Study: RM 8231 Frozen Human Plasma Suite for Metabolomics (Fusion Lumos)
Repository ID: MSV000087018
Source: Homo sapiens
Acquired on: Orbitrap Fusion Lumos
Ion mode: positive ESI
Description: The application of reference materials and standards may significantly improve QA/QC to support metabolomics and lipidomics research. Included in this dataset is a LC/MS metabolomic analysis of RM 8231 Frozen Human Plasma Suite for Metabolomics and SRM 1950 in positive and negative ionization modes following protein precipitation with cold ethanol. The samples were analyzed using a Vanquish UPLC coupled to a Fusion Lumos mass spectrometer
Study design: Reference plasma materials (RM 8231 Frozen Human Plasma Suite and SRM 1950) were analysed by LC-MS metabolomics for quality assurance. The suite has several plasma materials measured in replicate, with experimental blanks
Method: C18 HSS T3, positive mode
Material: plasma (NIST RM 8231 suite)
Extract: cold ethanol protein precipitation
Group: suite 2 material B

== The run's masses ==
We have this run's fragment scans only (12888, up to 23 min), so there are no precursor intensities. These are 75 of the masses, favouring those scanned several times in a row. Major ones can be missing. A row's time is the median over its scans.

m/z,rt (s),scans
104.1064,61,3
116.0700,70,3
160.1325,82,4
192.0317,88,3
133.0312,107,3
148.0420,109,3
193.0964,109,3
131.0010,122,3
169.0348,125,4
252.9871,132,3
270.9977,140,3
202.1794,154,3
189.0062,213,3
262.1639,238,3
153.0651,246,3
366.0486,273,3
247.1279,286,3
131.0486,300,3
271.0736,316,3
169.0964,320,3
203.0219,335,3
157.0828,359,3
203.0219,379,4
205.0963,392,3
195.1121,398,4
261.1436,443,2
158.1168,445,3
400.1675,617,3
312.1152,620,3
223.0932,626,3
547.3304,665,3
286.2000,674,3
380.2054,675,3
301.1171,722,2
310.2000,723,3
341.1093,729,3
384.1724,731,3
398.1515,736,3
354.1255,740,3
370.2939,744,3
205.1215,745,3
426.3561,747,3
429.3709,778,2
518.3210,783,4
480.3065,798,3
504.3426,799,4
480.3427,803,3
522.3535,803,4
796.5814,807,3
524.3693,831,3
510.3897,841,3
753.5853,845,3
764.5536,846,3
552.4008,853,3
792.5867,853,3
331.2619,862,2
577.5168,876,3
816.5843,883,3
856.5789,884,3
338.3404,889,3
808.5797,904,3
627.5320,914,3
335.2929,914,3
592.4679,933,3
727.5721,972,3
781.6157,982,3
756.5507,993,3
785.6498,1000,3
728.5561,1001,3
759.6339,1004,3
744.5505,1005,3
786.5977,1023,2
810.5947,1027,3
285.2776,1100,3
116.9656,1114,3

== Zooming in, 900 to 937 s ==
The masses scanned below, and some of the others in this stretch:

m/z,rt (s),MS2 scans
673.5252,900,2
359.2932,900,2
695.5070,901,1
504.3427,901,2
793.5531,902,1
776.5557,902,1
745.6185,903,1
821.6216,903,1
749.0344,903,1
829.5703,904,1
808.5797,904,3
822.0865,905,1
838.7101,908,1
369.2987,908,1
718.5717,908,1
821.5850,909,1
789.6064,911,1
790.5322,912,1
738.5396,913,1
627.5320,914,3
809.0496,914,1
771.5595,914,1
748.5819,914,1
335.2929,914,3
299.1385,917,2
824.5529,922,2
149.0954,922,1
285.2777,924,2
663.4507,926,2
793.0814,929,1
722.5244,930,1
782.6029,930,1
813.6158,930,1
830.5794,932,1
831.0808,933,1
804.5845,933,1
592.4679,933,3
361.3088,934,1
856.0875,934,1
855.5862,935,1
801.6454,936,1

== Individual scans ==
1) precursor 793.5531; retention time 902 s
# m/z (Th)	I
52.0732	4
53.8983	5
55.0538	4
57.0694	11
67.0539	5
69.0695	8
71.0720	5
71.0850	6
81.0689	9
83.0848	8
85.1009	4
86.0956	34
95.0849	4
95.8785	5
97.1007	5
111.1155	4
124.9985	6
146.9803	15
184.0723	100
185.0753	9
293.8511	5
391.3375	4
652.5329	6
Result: Tentative composition C45H79NO8P+. The selected precursor is its M+1 isotope peak. (p = 0.89)

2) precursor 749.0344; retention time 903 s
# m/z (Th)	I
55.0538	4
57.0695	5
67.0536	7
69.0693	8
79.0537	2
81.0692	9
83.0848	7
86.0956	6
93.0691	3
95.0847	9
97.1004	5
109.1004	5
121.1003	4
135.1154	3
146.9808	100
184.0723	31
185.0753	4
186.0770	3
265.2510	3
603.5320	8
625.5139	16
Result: Small ions: 97.1004 C7H13+, 95.0847 C7H11+, 86.0956 C5H12N+, 83.0848 C6H11+, 81.0692 C6H9+, 69.0693 C5H9+, 67.0536 C5H7+.

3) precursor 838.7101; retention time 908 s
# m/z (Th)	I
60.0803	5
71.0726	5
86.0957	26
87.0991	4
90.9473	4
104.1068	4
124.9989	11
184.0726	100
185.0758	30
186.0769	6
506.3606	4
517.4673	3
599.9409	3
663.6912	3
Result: Small ions: 86.0957 C5H12N+, 60.0803 C3H10N+.

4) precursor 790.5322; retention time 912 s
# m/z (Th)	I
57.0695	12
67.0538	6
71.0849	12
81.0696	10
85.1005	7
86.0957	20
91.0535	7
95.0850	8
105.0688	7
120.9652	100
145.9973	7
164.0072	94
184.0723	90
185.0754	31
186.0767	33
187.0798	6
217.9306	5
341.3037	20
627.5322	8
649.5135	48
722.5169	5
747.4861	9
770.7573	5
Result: Tentative composition C43H78NNaO8P+. (p = 0.77).
Annotated peaks:
- 57.0695 = C4H9+
- 67.0538 = C5H7+
- 71.0849 = C5H11+
- 81.0696 = C6H9+
- 85.1005 = C6H13+
- 86.0957 = C5H12N+
- 91.0535 = C7H7+
- 95.0850 = C7H11+
- 105.0688 = C8H9+
- 145.9973 = C2H6NNaO3P+
- 164.0072 = C2H8NNaO4P+
- 747.4861 = C41H73NaO8P+ loss of C2H5N

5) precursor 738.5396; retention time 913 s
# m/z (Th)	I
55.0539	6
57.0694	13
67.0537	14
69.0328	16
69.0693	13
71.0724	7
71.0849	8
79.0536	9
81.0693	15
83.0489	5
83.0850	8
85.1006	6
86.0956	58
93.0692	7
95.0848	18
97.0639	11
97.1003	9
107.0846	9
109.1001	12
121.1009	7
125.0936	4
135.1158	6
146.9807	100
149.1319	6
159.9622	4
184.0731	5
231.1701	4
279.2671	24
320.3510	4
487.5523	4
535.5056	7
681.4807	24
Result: Tentative composition C40H78NNaO7P+. (p = 0.52).
Annotated peaks:
- 55.0539 = C4H7+
- 57.0694 = C4H9+
- 67.0537 = C5H7+
- 69.0328 = C4H5O+
- 69.0693 = C5H9+
- 71.0849 = C5H11+
- 79.0536 = C6H7+
- 81.0693 = C6H9+
- 83.0489 = C5H7O+
- 83.0850 = C6H11+
- 85.1006 = C6H13+
- 86.0956 = C5H12N+
- 93.0692 = C7H9+
- 95.0848 = C7H11+
- 97.0639 = C6H9O+
- 97.1003 = C7H13+
- 107.0846 = C8H11+
- 109.1001 = C8H13+
- 121.1009 = C9H13+
- 135.1158 = C10H15+
- 146.9807 = C2H5NaO4P+
- 149.1319 = C11H17+
- 231.1701 = C14H24NaO+
- 279.2671 = C19H35O+
- 535.5056 = C35H67O3+

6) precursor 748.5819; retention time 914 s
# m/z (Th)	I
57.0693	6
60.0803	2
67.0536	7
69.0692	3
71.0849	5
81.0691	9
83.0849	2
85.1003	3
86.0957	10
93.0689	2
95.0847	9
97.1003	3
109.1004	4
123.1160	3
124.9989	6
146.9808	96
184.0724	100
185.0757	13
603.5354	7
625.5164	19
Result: Likely the lipid PC 33:0 (C41H82NO8P, [M+H]+). (p = 0.88).
Annotated peaks:
- 57.0693 = C4H9+
- 67.0536 = C5H7+
- 71.0849 = C5H11+
- 81.0691 = C6H9+
- 86.0957 = C5H12N+
- 95.0847 = C7H11+
- 124.9989 = C2H6O4P+
- 184.0724 = C5H15NO4P+

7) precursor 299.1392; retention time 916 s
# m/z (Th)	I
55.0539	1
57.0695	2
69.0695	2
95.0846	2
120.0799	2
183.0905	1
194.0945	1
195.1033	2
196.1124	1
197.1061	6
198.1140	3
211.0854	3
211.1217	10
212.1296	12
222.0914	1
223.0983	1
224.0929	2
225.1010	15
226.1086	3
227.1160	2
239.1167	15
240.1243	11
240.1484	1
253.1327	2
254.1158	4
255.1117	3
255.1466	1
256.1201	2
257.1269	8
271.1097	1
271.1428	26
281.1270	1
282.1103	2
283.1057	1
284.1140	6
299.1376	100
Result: Ion C17H19N2O3+, likely [M+H]+ of C17H18N2O3; structure open. (p = 0.80).
Annotated peaks:
- 55.0539 = C4H7+
- 57.0695 = C4H9+
- 69.0695 = C5H9+
- 95.0846 = C7H11+
- 120.0799 = C8H10N+
- 183.0905 = C12H11N2+
- 194.0945 = C14H12N+
- 197.1061 = C13H13N2+
- 198.1140 = C13H14N2+•
- 211.0854 = C13H11N2O+ loss of C4H8O2
- 211.1217 = C14H15N2+ loss of C3H4O3
- 212.1296 = C14H16N2+•
- 225.1010 = C14H13N2O+ loss of C3H6O2
- 226.1086 = C14H14N2O+•
- 227.1160 = C14H15N2O+ loss of C3H4O2
- 239.1167 = C15H15N2O+ loss of C2H4O2
- 240.1243 = C15H16N2O+•
- 254.1158 = C16H16NO2+ loss of CH3NO
- 255.1117 = C15H15N2O2+ loss of C2H4O
- 255.1466 = C16H19N2O+ loss of CO2
- 257.1269 = C15H17N2O2+ loss of C2H2O
- 271.1428 = C16H19N2O2+ loss of CO
- 281.1270 = C17H17N2O2+ loss of H2O
- 282.1103 = C17H16NO3+ loss of NH3
- 283.1057 = C16H15N2O3+ loss of CH4
- 284.1140 = C16H16N2O3+•
- 299.1376 = precursor

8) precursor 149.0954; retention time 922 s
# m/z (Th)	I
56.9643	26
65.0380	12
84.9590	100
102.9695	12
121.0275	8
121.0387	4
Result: Tentative composition C10H13O+. Much of the strong signal is not assigned to this ion.

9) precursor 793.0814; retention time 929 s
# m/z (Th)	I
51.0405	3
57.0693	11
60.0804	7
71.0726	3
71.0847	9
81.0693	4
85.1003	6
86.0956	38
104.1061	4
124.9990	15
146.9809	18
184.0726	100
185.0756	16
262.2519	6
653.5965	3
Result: Small ions: 86.0956 C5H12N+, 85.1003 C6H13+, 71.0847 C5H11+, 60.0804 C3H10N+, 57.0693 C4H9+.

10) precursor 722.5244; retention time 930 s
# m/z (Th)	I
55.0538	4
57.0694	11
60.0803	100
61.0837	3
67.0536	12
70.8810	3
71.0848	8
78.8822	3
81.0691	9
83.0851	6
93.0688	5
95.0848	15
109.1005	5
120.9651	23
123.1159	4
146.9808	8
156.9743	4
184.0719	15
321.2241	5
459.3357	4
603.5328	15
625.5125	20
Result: Small ions: 109.1005 C8H13+, 95.0848 C7H11+, 93.0688 C7H9+, 83.0851 C6H11+, 81.0691 C6H9+, 71.0848 C5H11+, 67.0536 C5H7+, 60.0803 C3H10N+, 57.0694 C4H9+.

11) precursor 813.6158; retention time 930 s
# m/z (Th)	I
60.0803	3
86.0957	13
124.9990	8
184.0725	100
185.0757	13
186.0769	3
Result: Likely the lipid PC 38:3 (C46H86NO8P, [M+H]+). The selected precursor is its M+1 isotope peak. (p = 0.79)

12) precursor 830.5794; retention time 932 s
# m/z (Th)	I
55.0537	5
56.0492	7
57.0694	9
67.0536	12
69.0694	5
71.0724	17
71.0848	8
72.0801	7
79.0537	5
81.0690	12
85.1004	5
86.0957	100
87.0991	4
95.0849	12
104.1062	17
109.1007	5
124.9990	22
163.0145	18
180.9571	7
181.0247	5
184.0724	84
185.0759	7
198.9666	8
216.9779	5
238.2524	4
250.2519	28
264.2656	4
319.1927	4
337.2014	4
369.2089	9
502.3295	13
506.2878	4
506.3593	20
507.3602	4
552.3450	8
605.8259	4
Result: Small ions: 109.1007 C8H13+, 104.1062 C5H14NO+, 95.0849 C7H11+, 86.0957 C5H12N+, 81.0690 C6H9+, 79.0537 C6H7+, 72.0801 C4H10N+, 71.0848 C5H11+, 67.0536 C5H7+, 57.0694 C4H9+, 56.0492 C3H6N+. Possible markers: 104.1062 (choline).

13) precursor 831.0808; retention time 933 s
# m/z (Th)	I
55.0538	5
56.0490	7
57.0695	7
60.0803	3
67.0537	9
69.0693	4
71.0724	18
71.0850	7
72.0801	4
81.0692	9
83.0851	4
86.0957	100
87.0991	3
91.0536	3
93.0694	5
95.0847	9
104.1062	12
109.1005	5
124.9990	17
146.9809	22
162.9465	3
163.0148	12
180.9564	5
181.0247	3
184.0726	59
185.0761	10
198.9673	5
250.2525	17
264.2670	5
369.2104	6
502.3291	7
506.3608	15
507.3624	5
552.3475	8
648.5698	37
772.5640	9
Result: Small ions: 109.1005 C8H13+, 104.1062 C5H14NO+, 95.0847 C7H11+, 86.0957 C5H12N+, 81.0692 C6H9+, 71.0850 C5H11+, 67.0537 C5H7+, 57.0695 C4H9+, 56.0490 C3H6N+, 55.0538 C4H7+.

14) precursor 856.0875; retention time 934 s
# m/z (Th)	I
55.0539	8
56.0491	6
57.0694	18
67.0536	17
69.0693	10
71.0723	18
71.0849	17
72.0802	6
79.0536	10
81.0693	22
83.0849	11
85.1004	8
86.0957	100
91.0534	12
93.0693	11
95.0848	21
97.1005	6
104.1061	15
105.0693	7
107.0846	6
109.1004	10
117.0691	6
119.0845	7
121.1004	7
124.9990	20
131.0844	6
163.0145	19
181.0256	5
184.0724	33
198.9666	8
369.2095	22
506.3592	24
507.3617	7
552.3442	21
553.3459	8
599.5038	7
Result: Small ions: 131.0844 C10H11+, 121.1004 C9H13+, 119.0845 C9H11+, 117.0691 C9H9+, 109.1004 C8H13+, 107.0846 C8H11+, 105.0693 C8H9+, 104.1061 C5H14NO+, 97.1005 C7H13+, 95.0848 C7H11+, 93.0693 C7H9+, 91.0534 C7H7+, 86.0957 C5H12N+, 85.1004 C6H13+, 83.0849 C6H11+, 81.0693 C6H9+, 79.0536 C6H7+, 72.0802 C4H10N+, 71.0849 C5H11+, 69.0693 C5H9+, 67.0536 C5H7+, 57.0694 C4H9+, 56.0491 C3H6N+, 55.0539 C4H7+.

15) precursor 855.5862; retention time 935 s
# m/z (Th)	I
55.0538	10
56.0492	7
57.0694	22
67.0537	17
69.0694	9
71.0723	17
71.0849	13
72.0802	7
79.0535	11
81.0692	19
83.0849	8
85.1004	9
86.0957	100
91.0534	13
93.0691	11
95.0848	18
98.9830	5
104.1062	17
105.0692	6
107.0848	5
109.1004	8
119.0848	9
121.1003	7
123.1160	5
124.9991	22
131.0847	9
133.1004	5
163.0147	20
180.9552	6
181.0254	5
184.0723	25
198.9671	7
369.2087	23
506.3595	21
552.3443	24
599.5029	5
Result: Small ions: 131.0847 C10H11+, 123.1160 C9H15+, 121.1003 C9H13+, 119.0848 C9H11+, 109.1004 C8H13+, 107.0848 C8H11+, 105.0692 C8H9+, 104.1062 C5H14NO+, 95.0848 C7H11+, 93.0691 C7H9+, 91.0534 C7H7+, 86.0957 C5H12N+, 85.1004 C6H13+, 83.0849 C6H11+, 81.0692 C6H9+, 79.0535 C6H7+, 72.0802 C4H10N+, 71.0849 C5H11+, 69.0694 C5H9+, 67.0537 C5H7+, 57.0694 C4H9+, 56.0492 C3H6N+, 55.0538 C4H7+. Possible markers: 104.1062 (choline).

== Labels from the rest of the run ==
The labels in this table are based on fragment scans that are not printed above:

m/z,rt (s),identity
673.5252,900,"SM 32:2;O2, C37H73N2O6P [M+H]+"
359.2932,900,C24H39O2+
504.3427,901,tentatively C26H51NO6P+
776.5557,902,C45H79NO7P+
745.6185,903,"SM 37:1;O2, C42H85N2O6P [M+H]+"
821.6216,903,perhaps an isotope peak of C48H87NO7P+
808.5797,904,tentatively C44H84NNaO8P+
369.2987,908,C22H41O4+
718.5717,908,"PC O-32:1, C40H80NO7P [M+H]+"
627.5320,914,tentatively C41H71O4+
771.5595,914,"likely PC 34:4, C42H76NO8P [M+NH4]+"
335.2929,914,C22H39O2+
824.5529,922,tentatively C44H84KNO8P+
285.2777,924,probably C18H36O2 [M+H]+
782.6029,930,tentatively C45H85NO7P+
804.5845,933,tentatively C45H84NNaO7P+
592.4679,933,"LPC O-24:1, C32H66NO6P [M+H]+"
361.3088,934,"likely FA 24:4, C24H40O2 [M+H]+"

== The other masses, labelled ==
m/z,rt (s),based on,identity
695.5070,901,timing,probably [M+Na]+ of the molecule that gives 673.5252 (SM 32:2;O2)
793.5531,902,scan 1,perhaps an isotope peak of C45H79NO8P+
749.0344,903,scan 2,not assigned
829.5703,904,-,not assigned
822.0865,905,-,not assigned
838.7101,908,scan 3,not assigned
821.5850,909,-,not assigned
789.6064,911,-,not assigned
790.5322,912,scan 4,tentatively C43H78NNaO8P+
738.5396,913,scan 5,tentatively C40H78NNaO7P+
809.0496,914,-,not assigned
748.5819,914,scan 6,"likely PC 33:0, C41H82NO8P [M+H]+"
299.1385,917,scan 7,probably C17H18N2O3 [M+H]+
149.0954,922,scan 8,tentatively C10H13O+ (the spectrum may be mixed)
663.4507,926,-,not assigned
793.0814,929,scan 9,not assigned
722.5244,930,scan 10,not assigned
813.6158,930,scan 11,perhaps an isotope peak of C46H87NO8P+
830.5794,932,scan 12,not assigned
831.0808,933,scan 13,not assigned
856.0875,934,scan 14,not assigned
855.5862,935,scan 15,not assigned
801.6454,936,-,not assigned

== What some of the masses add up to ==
- At 900 s, 2 masses probably come from one molecule, SM 32:2;O2 (C37H73N2O6P): 673.5252 [M+H]+ and 695.5070 [M+Na]+.